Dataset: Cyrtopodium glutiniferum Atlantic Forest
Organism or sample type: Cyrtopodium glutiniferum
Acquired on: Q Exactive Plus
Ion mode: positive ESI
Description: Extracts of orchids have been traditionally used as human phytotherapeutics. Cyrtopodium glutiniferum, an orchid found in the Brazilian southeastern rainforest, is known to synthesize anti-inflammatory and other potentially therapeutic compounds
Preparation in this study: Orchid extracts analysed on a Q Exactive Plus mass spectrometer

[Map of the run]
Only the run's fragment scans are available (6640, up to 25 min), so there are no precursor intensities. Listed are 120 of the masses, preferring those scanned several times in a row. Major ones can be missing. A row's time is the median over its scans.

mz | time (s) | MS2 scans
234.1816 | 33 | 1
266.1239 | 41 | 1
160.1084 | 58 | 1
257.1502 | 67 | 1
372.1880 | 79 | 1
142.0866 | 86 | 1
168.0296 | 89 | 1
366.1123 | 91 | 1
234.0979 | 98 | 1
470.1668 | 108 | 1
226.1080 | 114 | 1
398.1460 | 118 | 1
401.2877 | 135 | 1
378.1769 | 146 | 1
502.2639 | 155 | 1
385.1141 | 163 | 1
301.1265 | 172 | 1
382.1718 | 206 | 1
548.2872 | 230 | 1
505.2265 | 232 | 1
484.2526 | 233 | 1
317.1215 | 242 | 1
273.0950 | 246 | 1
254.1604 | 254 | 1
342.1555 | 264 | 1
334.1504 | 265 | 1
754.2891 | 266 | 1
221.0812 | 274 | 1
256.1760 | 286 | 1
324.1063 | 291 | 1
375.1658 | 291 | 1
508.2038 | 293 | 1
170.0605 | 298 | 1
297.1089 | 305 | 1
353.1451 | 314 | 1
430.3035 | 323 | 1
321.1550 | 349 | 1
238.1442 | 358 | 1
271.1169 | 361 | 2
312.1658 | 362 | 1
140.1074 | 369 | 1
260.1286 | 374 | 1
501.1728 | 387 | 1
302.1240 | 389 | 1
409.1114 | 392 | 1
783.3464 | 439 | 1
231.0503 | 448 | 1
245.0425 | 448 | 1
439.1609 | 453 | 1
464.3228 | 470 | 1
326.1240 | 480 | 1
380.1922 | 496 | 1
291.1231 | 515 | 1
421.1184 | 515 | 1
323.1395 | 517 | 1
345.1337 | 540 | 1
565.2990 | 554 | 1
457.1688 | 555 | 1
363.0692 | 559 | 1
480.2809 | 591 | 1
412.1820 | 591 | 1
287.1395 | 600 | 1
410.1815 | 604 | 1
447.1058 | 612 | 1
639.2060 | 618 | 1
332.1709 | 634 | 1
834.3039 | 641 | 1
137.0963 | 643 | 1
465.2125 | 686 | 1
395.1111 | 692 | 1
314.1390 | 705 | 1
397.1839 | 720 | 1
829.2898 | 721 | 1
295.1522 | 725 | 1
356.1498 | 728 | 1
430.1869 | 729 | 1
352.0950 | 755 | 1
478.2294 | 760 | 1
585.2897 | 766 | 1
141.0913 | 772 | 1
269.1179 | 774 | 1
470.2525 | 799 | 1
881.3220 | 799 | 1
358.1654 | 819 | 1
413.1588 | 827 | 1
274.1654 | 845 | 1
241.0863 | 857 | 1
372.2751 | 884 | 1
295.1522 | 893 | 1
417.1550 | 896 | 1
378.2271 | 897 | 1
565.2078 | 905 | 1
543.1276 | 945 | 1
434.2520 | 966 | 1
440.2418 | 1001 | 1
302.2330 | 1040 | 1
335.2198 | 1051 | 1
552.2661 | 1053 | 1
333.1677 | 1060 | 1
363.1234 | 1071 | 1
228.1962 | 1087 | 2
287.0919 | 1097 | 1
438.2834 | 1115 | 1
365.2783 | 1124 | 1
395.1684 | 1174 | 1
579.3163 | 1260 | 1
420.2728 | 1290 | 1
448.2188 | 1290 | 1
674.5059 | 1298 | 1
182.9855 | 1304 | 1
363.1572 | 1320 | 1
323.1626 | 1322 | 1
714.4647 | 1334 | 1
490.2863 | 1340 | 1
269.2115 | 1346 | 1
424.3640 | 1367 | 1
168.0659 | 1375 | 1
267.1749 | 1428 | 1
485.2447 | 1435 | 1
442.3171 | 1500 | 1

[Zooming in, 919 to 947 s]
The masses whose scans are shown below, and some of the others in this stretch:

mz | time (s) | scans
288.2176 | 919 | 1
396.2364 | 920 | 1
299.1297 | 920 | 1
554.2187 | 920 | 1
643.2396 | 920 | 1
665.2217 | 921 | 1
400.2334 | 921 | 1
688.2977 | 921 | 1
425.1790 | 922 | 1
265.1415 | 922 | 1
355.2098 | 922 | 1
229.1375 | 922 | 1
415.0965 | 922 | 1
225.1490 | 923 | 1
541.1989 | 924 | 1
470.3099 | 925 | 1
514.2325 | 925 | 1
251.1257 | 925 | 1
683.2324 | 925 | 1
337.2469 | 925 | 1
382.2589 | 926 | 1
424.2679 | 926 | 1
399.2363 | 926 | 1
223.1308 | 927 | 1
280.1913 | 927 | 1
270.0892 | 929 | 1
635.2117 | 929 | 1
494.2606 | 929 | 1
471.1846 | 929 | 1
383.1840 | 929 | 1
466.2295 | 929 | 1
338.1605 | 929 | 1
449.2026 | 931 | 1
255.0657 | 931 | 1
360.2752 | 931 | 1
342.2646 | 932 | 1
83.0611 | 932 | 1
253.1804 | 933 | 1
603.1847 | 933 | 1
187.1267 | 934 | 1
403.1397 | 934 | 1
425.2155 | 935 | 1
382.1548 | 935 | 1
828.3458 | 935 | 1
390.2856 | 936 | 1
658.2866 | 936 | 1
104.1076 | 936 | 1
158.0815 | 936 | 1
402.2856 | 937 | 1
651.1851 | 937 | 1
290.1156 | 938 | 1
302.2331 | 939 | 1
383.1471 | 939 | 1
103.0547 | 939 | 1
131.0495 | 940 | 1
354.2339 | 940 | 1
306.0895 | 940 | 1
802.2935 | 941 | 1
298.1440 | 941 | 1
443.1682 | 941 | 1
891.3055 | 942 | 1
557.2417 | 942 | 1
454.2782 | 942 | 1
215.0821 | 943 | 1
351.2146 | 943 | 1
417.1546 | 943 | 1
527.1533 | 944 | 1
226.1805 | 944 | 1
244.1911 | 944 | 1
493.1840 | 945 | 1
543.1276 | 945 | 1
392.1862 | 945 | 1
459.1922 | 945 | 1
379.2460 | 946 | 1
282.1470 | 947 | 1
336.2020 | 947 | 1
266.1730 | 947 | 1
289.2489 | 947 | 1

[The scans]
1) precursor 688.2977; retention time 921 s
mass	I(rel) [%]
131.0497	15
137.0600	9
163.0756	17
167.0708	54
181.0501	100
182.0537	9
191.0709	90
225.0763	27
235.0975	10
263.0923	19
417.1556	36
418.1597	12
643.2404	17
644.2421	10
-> Ion C35H46NO13+, likely [M+NH4]+ of C35H42O13; structure open. (p = 0.94). Class: Furanoid lignans.
Assigned peaks:
m/z 131.0497 C9H7O+
m/z 137.0600 C8H9O2+
m/z 163.0756 C10H11O2+
m/z 167.0708 C9H11O3+
m/z 181.0501 C9H9O4+
m/z 191.0709 C11H11O3+
m/z 225.0763 C11H13O5+
m/z 235.0975 C13H15O4+
m/z 263.0923 C14H15O5+
m/z 417.1556 C22H25O8+
m/z 643.2404 C33H39O13+ loss of C2H7N

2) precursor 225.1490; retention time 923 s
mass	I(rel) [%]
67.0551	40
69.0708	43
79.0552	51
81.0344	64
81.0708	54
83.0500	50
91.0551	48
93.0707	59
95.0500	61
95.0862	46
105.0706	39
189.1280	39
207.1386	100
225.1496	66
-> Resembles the [M+H-2H2O]+ spectrum of FA 18:2;O3 (m/z 293.2111); the precursor differs by -C5H8. Ion formula C13H21O3+. The formula is firmer than the structure.
Assigned peaks:
m/z 67.0551 C5H7+ loss of C8H14O3
m/z 69.0708 C5H9+ loss of C8H12O3
m/z 79.0552 C6H7+ loss of C7H14O3
m/z 81.0344 C5H5O+ loss of C8H16O2
m/z 81.0708 C6H9+ loss of C7H12O3
m/z 83.0500 C5H7O+ loss of C8H14O2
m/z 91.0551 C7H7+ loss of C6H14O3
m/z 93.0707 C7H9+ loss of C6H12O3
m/z 95.0500 C6H7O+ loss of C7H14O2
m/z 95.0862 C7H11+ loss of C6H10O3
m/z 105.0706 C8H9+ loss of C5H12O3
m/z 189.1280 C13H17O+ loss of 2 H2O
m/z 207.1386 C13H19O2+ loss of H2O
m/z 225.1496 precursor

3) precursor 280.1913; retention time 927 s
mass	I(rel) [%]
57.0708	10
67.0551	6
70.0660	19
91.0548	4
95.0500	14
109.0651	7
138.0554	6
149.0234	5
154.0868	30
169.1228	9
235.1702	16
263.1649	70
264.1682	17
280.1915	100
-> The ion is C16H26NO3+. (p = 0.99).
Assigned peaks:
m/z 57.0708 C4H9+
m/z 67.0551 C5H7+
m/z 70.0660 C4H8N+
m/z 91.0548 C7H7+ loss of C9H19NO3
m/z 95.0500 C6H7O+ loss of C10H19NO2
m/z 109.0651 C7H9O+ loss of C9H17NO2
m/z 138.0554 C7H8NO2+ loss of C9H18O
m/z 149.0234 C8H5O3+
m/z 154.0868 C8H12NO2+ loss of C8H14O
m/z 169.1228 C10H17O2+ loss of C6H9NO
m/z 235.1702 C15H23O2+ loss of CH3NO
m/z 263.1649 C16H23O3+ loss of NH3
m/z 280.1915 precursor

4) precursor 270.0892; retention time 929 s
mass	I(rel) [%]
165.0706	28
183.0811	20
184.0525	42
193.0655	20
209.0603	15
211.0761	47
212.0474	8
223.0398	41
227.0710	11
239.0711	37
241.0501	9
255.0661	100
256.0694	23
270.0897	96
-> Reads as calcium adduct ion (CaC10H18N2O4+). (p = 0.77)

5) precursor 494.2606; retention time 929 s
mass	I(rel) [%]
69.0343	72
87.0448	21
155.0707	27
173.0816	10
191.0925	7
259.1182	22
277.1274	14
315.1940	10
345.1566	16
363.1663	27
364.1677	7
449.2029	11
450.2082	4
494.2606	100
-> Ion C22H40NO11+, likely [M+NH4]+ of C22H36O11; structure open. (p = 0.92).
Chance of each structure for C22H36O11 [M+NH4]+:
CCOC(=O)CC(C)OC(=O)CC(C)OC(=O)CC(C)OC(=O)CC(C)OC(=O)CC(C)O (in silico): 0.22
something else: 0.78
Assigned peaks:
m/z 69.0343 C4H5O+
m/z 87.0448 C4H7O2+
m/z 155.0707 C8H11O3+
m/z 173.0816 C8H13O4+
m/z 191.0925 C8H15O5+
m/z 259.1182 C12H19O6+
m/z 345.1566 C16H25O8+ loss of C6H15NO3
m/z 363.1663 C16H27O9+ loss of C6H13NO2
m/z 449.2029 C20H33O11+ loss of C2H7N
m/z 494.2606 precursor

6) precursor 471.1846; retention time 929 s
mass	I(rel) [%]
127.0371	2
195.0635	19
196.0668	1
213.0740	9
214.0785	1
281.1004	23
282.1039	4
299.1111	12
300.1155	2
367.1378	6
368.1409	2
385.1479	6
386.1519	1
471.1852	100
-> Likely CC(O)CC(=O)OC(C)CC(=O)OC(C)CC(=O)OC(C)CC(=O)OC(C)CC(=O)O (C20H32O11, [M+Na]+). (p = 0.78). Class: Carboxylic acids and derivatives.
Chance of each structure for C20H32O11 [M+Na]+:
CC(O)CC(=O)OC(C)CC(=O)OC(C)CC(=O)OC(C)CC(=O)OC(C)CC(=O)O: 0.78
something else: 0.22
Assigned peaks:
m/z 127.0371 C4H8NaO3+
m/z 195.0635 C8H12NaO4+
m/z 213.0740 C8H14NaO5+
m/z 281.1004 C12H18NaO6+ loss of C8H14O5
m/z 299.1111 C12H20NaO7+ loss of C8H12O4
m/z 367.1378 C16H24NaO8+ loss of C4H8O3
m/z 385.1479 C16H26NaO9+ loss of C4H6O2
m/z 471.1852 precursor

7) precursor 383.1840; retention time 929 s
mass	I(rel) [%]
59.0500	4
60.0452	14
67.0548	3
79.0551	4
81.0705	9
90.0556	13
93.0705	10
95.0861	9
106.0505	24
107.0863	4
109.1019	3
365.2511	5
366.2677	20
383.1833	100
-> Low-mass fragments fit 109.1019 C8H13+, 107.0863 C8H11+, 106.0505 C3H8NO3+, 95.0861 C7H11+, 93.0705 C7H9+, 90.0556 C3H8NO2+, 81.0705 C6H9+, 79.0551 C6H7+, 67.0548 C5H7+.

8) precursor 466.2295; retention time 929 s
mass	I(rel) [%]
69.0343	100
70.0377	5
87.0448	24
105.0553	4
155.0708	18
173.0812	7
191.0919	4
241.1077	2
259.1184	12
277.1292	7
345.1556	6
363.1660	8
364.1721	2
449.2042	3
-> Elutes with scan 6, and together they fit one molecule, C20H32O11, as [M+Na]+ there and [M+NH4]+ here. Tentatively CC(O)CC(=O)OC(C)CC(=O)OC(C)CC(=O)OC(C)CC(=O)OC(C)CC(=O)O (C20H32O11, [M+NH4]+). (p = 0.68). Class: Carboxylic acids and derivatives.
Chance of each structure for C20H32O11 [M+NH4]+:
CC(O)CC(=O)OC(C)CC(=O)OC(C)CC(=O)OC(C)CC(=O)OC(C)CC(=O)O: 0.68
something else: 0.32
Assigned peaks:
m/z 69.0343 C4H5O+
m/z 87.0448 C4H7O2+
m/z 105.0553 C4H9O3+
m/z 155.0708 C8H11O3+
m/z 173.0812 C8H13O4+
m/z 259.1184 C12H19O6+
m/z 277.1292 C12H21O7+ loss of C8H15NO4
m/z 345.1556 C16H25O8+ loss of C4H11NO3
m/z 363.1660 C16H27O9+ loss of C4H9NO2

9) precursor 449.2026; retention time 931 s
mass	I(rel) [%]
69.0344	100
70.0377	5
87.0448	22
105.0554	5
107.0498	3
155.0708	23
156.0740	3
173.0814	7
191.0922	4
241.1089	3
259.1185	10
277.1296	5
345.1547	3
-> Elutes with scan 6, and the two masses fit one molecule, C20H32O11, as [M+Na]+ there and [M+H]+ here. Likely CC(O)CC(=O)OC(C)CC(=O)OC(C)CC(=O)OC(C)CC(=O)OC(C)CC(=O)O (C20H32O11, [M+H]+). (p = 0.76). Class: Carboxylic acids and derivatives.
Chance of each structure for C20H32O11 [M+H]+:
CC(O)CC(=O)OC(C)CC(=O)OC(C)CC(=O)OC(C)CC(=O)OC(C)CC(=O)O: 0.76
something else: 0.24
Assigned peaks:
m/z 69.0344 C4H5O+
m/z 87.0448 C4H7O2+
m/z 105.0554 C4H9O3+
m/z 155.0708 C8H11O3+
m/z 173.0814 C8H13O4+
m/z 191.0922 C8H15O5+
m/z 259.1185 C12H19O6+ loss of C8H14O5
m/z 277.1296 C12H21O7+ loss of C8H12O4

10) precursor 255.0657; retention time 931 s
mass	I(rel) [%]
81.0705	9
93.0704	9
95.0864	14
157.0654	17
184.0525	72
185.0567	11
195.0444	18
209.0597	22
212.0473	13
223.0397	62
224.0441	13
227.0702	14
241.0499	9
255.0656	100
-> Ion C15H11O4+, likely [M+H]+ of C15H10O4; structure open. (p = 0.82).
Assigned peaks:
m/z 157.0654 C11H9O+ loss of C4H2O3
m/z 184.0525 C12H8O2+•
m/z 195.0444 C13H7O2+ loss of C2H4O2
m/z 212.0473 C13H8O3+•
m/z 241.0499 C14H9O4+ loss of CH2
m/z 255.0656 precursor

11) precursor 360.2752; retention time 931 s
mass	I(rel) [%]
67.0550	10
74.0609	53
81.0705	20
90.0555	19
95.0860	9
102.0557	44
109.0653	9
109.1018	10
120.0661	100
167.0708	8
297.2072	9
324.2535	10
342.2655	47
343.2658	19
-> Level 3: related to the [M+H]+ ion of 3-hydroxytetradecanoyl homoserine, CCCCCCCCCCCC(O)CC(=O)NC(CCO)C(=O)O, with +CH2 (+14.0157 Da). Likely C19H37NO5, observed as [M+H]+. The formula is firmer than the structure.
Assigned peaks:
m/z 67.0550 C5H7+
m/z 74.0609 C3H8NO+
m/z 81.0705 C6H9+
m/z 95.0860 C7H11+
m/z 102.0557 C4H8NO2+
m/z 109.1018 C8H13+
m/z 120.0661 C4H10NO3+
m/z 342.2655 C19H36NO4+ loss of H2O

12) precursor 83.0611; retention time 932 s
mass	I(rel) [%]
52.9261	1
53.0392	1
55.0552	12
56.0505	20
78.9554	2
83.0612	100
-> Mass differences fit HCN to 56.0505. Low-mass fragments fit 53.0392 C4H5+.

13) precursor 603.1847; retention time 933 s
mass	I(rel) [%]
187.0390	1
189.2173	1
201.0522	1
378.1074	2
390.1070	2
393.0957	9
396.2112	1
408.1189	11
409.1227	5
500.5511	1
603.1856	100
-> Ion C31H32NaO11+, likely [M+Na]+ of C31H32O11; structure open. (p = 0.96). Class: 2-arylbenzofuran flavonoids.
Chance of each structure for C31H32O11 [M+Na]+:
COc1cc(C(=O)C(CO)Oc2c(OC)cc(C3Oc4c(OC)cc(C=CC=O)cc4C3CO)cc2OC)ccc1O (in silico): 0.16
something else: 0.84
Assigned peaks:
m/z 187.0390 C11H7O3+
m/z 393.0957 C20H18NaO7+
m/z 396.2112 C28H28O2+•
m/z 408.1189 C21H21NaO7+•
m/z 603.1856 precursor

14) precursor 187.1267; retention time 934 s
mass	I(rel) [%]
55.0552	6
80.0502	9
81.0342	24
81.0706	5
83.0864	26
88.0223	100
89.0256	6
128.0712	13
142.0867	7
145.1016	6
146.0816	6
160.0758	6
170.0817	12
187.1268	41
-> Tentatively 3-cyclohexyl-1,1-dimethylthiourea, CN(C)C(=S)NC1CCCCC1 or a related isomer (C9H18N2S, [M+H]+). (p = 0.51).
Chance of each structure for C9H18N2S [M+H]+:
3-cyclohexyl-1,1-dimethylthiourea, CN(C)C(=S)NC1CCCCC1: 0.35
something else: 0.65
Assigned peaks:
m/z 55.0552 C4H7+ loss of C5H12N2S
m/z 80.0502 C5H6N+
m/z 81.0706 C6H9+ loss of C3H10N2S
m/z 83.0864 C6H11+ loss of C3H8N2S
m/z 88.0223 C3H6NS+ loss of C6H13N
m/z 187.1268 precursor

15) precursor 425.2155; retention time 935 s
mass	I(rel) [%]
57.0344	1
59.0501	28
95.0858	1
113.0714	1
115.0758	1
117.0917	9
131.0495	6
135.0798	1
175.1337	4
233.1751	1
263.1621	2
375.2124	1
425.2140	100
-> Low-mass fragments fit 131.0495 C9H7O+, 117.0917 C6H13O2+.

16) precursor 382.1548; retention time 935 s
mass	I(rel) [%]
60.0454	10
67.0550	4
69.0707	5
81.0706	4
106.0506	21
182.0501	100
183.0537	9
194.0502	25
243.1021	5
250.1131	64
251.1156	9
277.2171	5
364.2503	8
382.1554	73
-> Likely CSc1nc(NCC=C(C)C)c2ncn(C3OC(CO)C(O)C3O)c2n1 (C16H23N5O4S, [M+H]+). (p = 0.72).
Chance of each structure for C16H23N5O4S [M+H]+:
CSc1nc(NCC=C(C)C)c2ncn(C3OC(CO)C(O)C3O)c2n1: 0.72
something else: 0.28
Assigned peaks:
m/z 60.0454 C2H6NO+
m/z 69.0707 C5H9+ from *CC=C(C)C
m/z 106.0506 C3H8NO3+
m/z 182.0501 C6H8N5S+
m/z 250.1131 C11H16N5S+ from *n1cnc2c(NCC=C(C)C)nc(SC)nc21
m/z 382.1554 precursor

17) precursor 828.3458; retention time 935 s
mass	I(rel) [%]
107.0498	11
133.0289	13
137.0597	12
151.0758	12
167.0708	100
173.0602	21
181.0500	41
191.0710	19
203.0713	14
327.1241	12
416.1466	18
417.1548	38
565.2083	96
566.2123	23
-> Ion C42H54NO16+, likely [M+NH4]+ of C42H50O16; structure open. (p = 0.98).
Chance of each structure for C42H50O16 [M+NH4]+:
COc1cc(C(O)C(CO)Oc2ccc(C(O)C(CO)Oc3c(OC)cc(C4OCC5C(c6cc(OC)c(O)c(OC)c6)OCC45)cc3OC)cc2OC)ccc1O: 0.20
COc1cc(C(O)C(CO)Oc2c(OC)cc(C3OCC4C(c5cc(OC)c(OC(CO)C(O)c6ccc(O)c(OC)c6)c(OC)c5)OCC34)cc2OC)ccc1O: 0.07
Phyllostadimer A, COc1cc(C(O)C2COC(c3cc(OC)c(O)c(OC)c3)C(C3COC(C(O)c4ccc(O)c(OC)c4)COC3c3cc(OC)c(O)c(OC)c3)CO2)ccc1O: 0.03
something else: 0.70
Assigned peaks:
m/z 107.0498 C7H7O+
m/z 133.0289 C8H5O2+
m/z 137.0597 C8H9O2+
m/z 151.0758 C9H11O2+
m/z 167.0708 C9H11O3+
m/z 173.0602 C11H9O2+
m/z 181.0500 C9H9O4+
m/z 191.0710 C11H11O3+
m/z 203.0713 C12H11O3+
m/z 327.1241 C19H19O5+
m/z 416.1466 C32H18N+
m/z 565.2083 C31H33O10+

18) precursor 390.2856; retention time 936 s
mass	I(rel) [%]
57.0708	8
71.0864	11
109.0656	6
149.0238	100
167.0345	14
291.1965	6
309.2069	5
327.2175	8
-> Low-mass fragments fit 149.0238 C8H5O3+, 109.0656 C7H9O+, 71.0864 C5H11+.

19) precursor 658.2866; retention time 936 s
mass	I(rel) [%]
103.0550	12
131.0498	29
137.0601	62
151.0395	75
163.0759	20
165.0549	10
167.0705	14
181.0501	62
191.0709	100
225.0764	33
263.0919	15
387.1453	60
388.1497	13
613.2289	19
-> Ion C34H44NO12+, likely [M+NH4]+ of C34H40O12; structure open. (p = 0.98). Class: Furanoid lignans.
Assigned peaks:
m/z 103.0550 C8H7+
m/z 131.0498 C9H7O+
m/z 137.0601 C8H9O2+
m/z 151.0395 C8H7O3+
m/z 163.0759 C10H11O2+
m/z 165.0549 C9H9O3+
m/z 167.0705 C9H11O3+
m/z 181.0501 C9H9O4+
m/z 191.0709 C11H11O3+
m/z 225.0764 C11H13O5+
m/z 263.0919 C14H15O5+
m/z 387.1453 C21H23O7+

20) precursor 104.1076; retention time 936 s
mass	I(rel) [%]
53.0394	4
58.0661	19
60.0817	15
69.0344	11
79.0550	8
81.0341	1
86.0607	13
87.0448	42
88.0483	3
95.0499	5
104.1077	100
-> The ion is C5H14NO+.

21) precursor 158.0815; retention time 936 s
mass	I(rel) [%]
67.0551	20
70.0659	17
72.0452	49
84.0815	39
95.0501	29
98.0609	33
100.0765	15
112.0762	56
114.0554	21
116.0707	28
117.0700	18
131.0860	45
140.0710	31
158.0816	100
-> Ion C7H12NO3+, likely [M+H]+ of C7H11NO3; structure open. (p = 0.75).
Assigned peaks:
m/z 67.0551 C5H7+ loss of C2H5NO3
m/z 70.0659 C4H8N+ loss of C3H4O3
m/z 72.0452 C3H6NO+ loss of C4H6O2
m/z 84.0815 C5H10N+ loss of C2H2O3
m/z 95.0501 C6H7O+ loss of CH5NO2
m/z 98.0609 C5H8NO+ loss of C2H4O2
m/z 100.0765 C5H10NO+ loss of C2H2O2
m/z 112.0762 C6H10NO+ loss of CH2O2
m/z 114.0554 C5H8NO2+ loss of C2H4O
m/z 116.0707 C5H10NO2+ loss of C2H2O
m/z 140.0710 C7H10NO2+ loss of H2O
m/z 158.0816 precursor

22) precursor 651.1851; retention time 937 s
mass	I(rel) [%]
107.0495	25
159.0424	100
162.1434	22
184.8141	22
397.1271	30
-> Best ion formula, uncertain: C32H36KO12+. This ion alone may not settle the call. (p = 0.57).
Assigned peaks:
m/z 107.0495 C7H7O+
m/z 159.0424 C5H12KO3+
m/z 397.1271 C17H26KO8+

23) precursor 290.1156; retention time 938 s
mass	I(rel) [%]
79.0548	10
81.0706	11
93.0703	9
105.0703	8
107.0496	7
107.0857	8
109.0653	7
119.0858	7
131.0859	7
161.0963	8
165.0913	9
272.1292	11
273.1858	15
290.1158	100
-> The ion is C17H17NNaO2+. (p = 0.96). Class: Cinnamic acids and derivatives. This ion alone may not settle the call.
Assigned peaks:
m/z 79.0548 C6H7+
m/z 81.0706 C6H9+
m/z 93.0703 C7H9+ loss of C10H8NNaO2
m/z 105.0703 C8H9+ loss of C9H8NNaO2
m/z 107.0496 C7H7O+ loss of C10H10NNaO
m/z 107.0857 C8H11+ loss of C9H6NNaO2
m/z 109.0653 C7H9O+ loss of C10H8NNaO
m/z 119.0858 C9H11+ loss of C8H6NNaO2
m/z 131.0859 C10H11+ loss of C7H6NNaO2
m/z 161.0963 C11H13O+ loss of C6H4NNaO
m/z 165.0913 C10H13O2+ loss of C7H4NNa
m/z 290.1158 precursor

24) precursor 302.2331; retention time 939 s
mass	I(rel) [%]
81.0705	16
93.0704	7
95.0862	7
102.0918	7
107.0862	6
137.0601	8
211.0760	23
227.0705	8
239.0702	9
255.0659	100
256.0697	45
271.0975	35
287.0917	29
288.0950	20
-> Best ion formula, uncertain: C16H32NO4+. This ion alone may not settle the call. Much of the strong signal is not assigned to this ion.

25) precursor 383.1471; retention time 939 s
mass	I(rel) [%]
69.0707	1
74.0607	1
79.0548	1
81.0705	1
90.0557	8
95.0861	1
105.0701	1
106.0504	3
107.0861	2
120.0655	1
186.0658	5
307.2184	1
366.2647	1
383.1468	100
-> Ion C20H24NaO6+, likely [M+Na]+ of C20H24O6; structure open.

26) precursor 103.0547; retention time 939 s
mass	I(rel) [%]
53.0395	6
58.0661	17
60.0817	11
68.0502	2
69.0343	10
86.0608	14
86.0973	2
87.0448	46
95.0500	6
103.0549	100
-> The ion is C8H7+. Possibly formed in the source.

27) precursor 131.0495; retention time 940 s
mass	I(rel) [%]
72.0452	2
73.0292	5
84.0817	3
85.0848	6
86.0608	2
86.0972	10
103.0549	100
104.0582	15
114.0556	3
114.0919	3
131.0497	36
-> The ion is C9H7O+. A better scan would help confirm this. (p = 0.94).
Assigned peaks:
m/z 103.0549 C8H7+ loss of CO
m/z 131.0497 precursor

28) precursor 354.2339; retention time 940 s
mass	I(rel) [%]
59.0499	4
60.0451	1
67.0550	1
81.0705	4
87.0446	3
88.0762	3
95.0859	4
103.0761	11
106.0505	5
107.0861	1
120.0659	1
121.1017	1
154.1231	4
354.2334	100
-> Low-mass fragments fit 154.1231 C9H16NO+, 121.1017 C9H13+, 120.0659 C4H10NO3+, 107.0861 C8H11+, 106.0505 C3H8NO3+, 103.0761 C5H11O2+, 95.0859 C7H11+, 88.0762 C4H10NO+, 87.0446 C4H7O2+, 81.0705 C6H9+, 67.0550 C5H7+, 60.0451 C2H6NO+, 59.0499 C3H7O+.

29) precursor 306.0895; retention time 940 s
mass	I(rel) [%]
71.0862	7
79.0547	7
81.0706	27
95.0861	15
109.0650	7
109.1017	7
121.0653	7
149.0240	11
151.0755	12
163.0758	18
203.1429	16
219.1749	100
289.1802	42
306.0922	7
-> Best ion formula, uncertain: C17H17KNO2+. This ion alone may not settle the call. Much of the strong signal is not assigned to this ion.

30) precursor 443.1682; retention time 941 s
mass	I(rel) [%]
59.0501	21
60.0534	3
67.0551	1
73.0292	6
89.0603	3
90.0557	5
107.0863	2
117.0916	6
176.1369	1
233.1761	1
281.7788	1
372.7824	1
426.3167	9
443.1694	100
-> Ion C22H28NaO8+, likely [M+Na]+ of C22H28O8; structure open. (p = 0.93). Class: Stilbenes. This ion alone may not settle the call.
Assigned peaks:
m/z 59.0501 C3H7O+
m/z 67.0551 C5H7+
m/z 73.0292 C3H5O2+
m/z 89.0603 C4H9O2+
m/z 107.0863 C8H11+
m/z 117.0916 C6H13O2+
m/z 443.1694 precursor

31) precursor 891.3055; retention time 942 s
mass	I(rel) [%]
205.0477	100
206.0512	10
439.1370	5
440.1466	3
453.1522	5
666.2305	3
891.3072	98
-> Ion C44H52NaO18+, likely [M+Na]+ of C44H52O18; structure open. (p = 0.81).
Chance of each structure for C44H52O18 [M+Na]+:
COc1cc(C(=O)C(CO)Oc2c(OC)cc(C3OCC4C(c5cc(OC)c(OC(CO)C(O)c6cc(OC)c(O)c(OC)c6)c(OC)c5)OCC34)cc2OC)cc(OC)c1O (in silico): 0.14
COc1cc(C(=O)C(CO)Oc2c(OC)cc(C(O)C(CO)Oc3c(OC)cc(C4OCC5C(c6cc(OC)c(O)c(OC)c6)OCC45)cc3OC)cc2OC)cc(OC)c1O (in silico): 0.04
something else: 0.82
Assigned peaks:
m/z 205.0477 C9H10NaO4+
m/z 453.1522 C32H21O3+
m/z 891.3072 precursor

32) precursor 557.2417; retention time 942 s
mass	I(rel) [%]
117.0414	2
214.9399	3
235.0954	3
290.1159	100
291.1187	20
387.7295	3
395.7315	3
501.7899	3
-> The ion is C34H34N2NaO4+. This ion alone may not settle the call. (p = 0.97).
Assigned peaks:
m/z 290.1159 C17H17NNaO2+

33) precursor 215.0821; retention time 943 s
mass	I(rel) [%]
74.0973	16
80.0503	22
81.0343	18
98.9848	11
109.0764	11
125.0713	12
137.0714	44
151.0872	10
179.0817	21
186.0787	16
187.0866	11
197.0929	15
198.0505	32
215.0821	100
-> The ion is C12H11N2O2+.

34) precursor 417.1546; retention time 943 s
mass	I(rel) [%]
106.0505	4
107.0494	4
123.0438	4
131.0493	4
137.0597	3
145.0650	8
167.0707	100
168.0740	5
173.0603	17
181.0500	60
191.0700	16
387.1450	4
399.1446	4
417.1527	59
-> Low-mass fragments fit 145.0650 C10H9O+. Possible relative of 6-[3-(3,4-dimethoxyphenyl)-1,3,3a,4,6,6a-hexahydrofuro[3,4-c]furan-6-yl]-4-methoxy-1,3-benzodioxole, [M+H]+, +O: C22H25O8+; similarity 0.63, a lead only.

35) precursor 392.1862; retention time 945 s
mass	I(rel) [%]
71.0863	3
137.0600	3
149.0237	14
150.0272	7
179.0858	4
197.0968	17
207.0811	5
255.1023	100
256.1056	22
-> Precursor ion composition C24H26NO4+; no structure assigned.
Assigned peaks:
m/z 149.0237 C8H5O3+
m/z 179.0858 C14H11+
m/z 197.0968 C14H13O+ loss of C10H13NO3
m/z 207.0811 C15H11O+ loss of C9H15NO3
m/z 255.1023 C16H15O3+ loss of C8H11NO

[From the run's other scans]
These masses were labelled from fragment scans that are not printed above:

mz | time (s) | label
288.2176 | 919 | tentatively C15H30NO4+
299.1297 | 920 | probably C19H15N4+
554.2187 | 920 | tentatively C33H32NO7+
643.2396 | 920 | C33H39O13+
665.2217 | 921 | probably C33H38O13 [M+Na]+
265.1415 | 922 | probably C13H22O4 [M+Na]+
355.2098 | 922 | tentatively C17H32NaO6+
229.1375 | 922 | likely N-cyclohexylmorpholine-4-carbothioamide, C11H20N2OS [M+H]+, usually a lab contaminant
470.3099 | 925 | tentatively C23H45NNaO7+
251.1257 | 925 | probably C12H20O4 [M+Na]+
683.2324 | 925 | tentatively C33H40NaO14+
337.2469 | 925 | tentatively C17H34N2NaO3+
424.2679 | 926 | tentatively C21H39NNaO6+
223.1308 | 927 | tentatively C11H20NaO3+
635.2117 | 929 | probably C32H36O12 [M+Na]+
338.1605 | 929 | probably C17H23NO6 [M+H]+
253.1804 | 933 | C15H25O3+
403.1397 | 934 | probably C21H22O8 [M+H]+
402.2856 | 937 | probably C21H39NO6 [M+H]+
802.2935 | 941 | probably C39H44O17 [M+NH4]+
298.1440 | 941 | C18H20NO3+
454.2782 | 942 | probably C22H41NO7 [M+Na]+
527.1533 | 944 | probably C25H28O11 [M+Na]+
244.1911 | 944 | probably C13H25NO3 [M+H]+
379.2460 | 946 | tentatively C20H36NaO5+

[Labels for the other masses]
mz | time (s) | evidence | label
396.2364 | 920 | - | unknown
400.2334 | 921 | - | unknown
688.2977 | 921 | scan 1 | probably C35H42O13 [M+NH4]+
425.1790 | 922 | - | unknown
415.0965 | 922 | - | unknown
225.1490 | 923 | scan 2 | C13H21O3+
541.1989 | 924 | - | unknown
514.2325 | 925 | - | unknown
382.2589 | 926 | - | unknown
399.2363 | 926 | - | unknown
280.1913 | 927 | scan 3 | C16H26NO3+
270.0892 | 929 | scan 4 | probably a calcium adduct ion
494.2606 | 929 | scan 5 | probably C22H36O11 [M+NH4]+
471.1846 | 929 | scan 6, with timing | probably [M+Na]+ of the molecule that gives 449.2026 (C20H32O11)
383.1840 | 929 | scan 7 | unknown
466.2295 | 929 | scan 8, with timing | probably [M+NH4]+ of the molecule that gives 449.2026 (C20H32O11)
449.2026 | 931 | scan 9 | likely CC(O)CC(=O)OC(C)CC(=O)OC(C)CC(=O)OC(C)CC(=O)OC(C)CC(=O)O, C20H32O11 [M+H]+
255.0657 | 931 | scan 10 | probably C15H10O4 [M+H]+
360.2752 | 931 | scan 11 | probably C19H37NO5 [M+H]+
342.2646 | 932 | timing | probably [M+H-H2O]+ of the molecule that gives 360.2752 (C19H37NO5)
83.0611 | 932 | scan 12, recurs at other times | unknown (perhaps background, or a peak's tail)
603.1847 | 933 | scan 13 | probably C31H32O11 [M+Na]+
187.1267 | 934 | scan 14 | tentatively 3-cyclohexyl-1,1-dimethylthiourea or an isomer, C9H18N2S [M+H]+
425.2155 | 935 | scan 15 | unknown
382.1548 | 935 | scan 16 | likely CSc1nc(NCC=C(C)C)c2ncn(C3OC(CO)C(O)C3O)c2n1, C16H23N5O4S [M+H]+
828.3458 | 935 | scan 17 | probably C42H50O16 [M+NH4]+
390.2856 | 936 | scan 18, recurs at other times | unknown (perhaps background, or a peak's tail)
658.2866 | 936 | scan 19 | probably C34H40O12 [M+NH4]+
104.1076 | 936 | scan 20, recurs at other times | probably C5H14NO+ (perhaps background, or a peak's tail)
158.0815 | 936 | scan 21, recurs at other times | probably C7H11NO3 [M+H]+ (perhaps background, or a peak's tail)
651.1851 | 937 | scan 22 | tentatively C32H36KO12+
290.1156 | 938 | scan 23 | probably C17H17NNaO2+
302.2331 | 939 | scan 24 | tentatively C16H32NO4+ (the spectrum may be mixed)
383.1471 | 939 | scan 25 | probably C20H24O6 [M+Na]+
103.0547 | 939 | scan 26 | probably C8H7+
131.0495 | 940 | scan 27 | probably C9H7O+
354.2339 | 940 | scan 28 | unknown
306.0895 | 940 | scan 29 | tentatively C17H17KNO2+ (the spectrum may be mixed)
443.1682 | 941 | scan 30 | probably C22H28O8 [M+Na]+
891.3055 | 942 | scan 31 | probably C44H52O18 [M+Na]+
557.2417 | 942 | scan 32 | probably C34H34N2NaO4+
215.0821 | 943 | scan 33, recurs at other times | probably C12H11N2O2+ (perhaps background, or a peak's tail)
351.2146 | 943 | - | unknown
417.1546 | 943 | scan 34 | unknown
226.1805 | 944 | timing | probably [M+H-H2O]+ of the molecule that gives 244.1911 (C13H25NO3)
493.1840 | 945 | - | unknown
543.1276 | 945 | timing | probably [M+K]+ of the molecule that gives 527.1533 (C25H28O11)
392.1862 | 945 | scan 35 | C24H26NO4+
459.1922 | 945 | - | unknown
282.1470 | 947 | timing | probably [M+K]+ of the molecule that gives 244.1911 (C13H25NO3)
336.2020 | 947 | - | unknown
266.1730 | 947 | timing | probably [M+Na]+ of the molecule that gives 244.1911 (C13H25NO3)
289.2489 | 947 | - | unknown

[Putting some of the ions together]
- At 931 s, 3 masses probably come from one molecule, likely CC(O)CC(=O)OC(C)CC(=O)OC(C)CC(=O)OC(C)CC(=O)OC(C)CC(=O)O (C20H32O11): 449.2026 [M+H]+, 471.1846 [M+Na]+ and 466.2295 [M+NH4]+.
- At 931 s, 2 masses probably come from one molecule, C19H37NO5: 360.2752 [M+H]+ and 342.2646 [M+H-H2O]+.
- At 944 s, 2 masses probably come from one molecule, C25H28O11: 527.1533 [M+Na]+ and 543.1276 [M+K]+.
- At 944 s, 4 masses probably come from one molecule, C13H25NO3: 244.1911 [M+H]+, 266.1730 [M+Na]+, 282.1470 [M+K]+ and 226.1805 [M+H-H2O]+.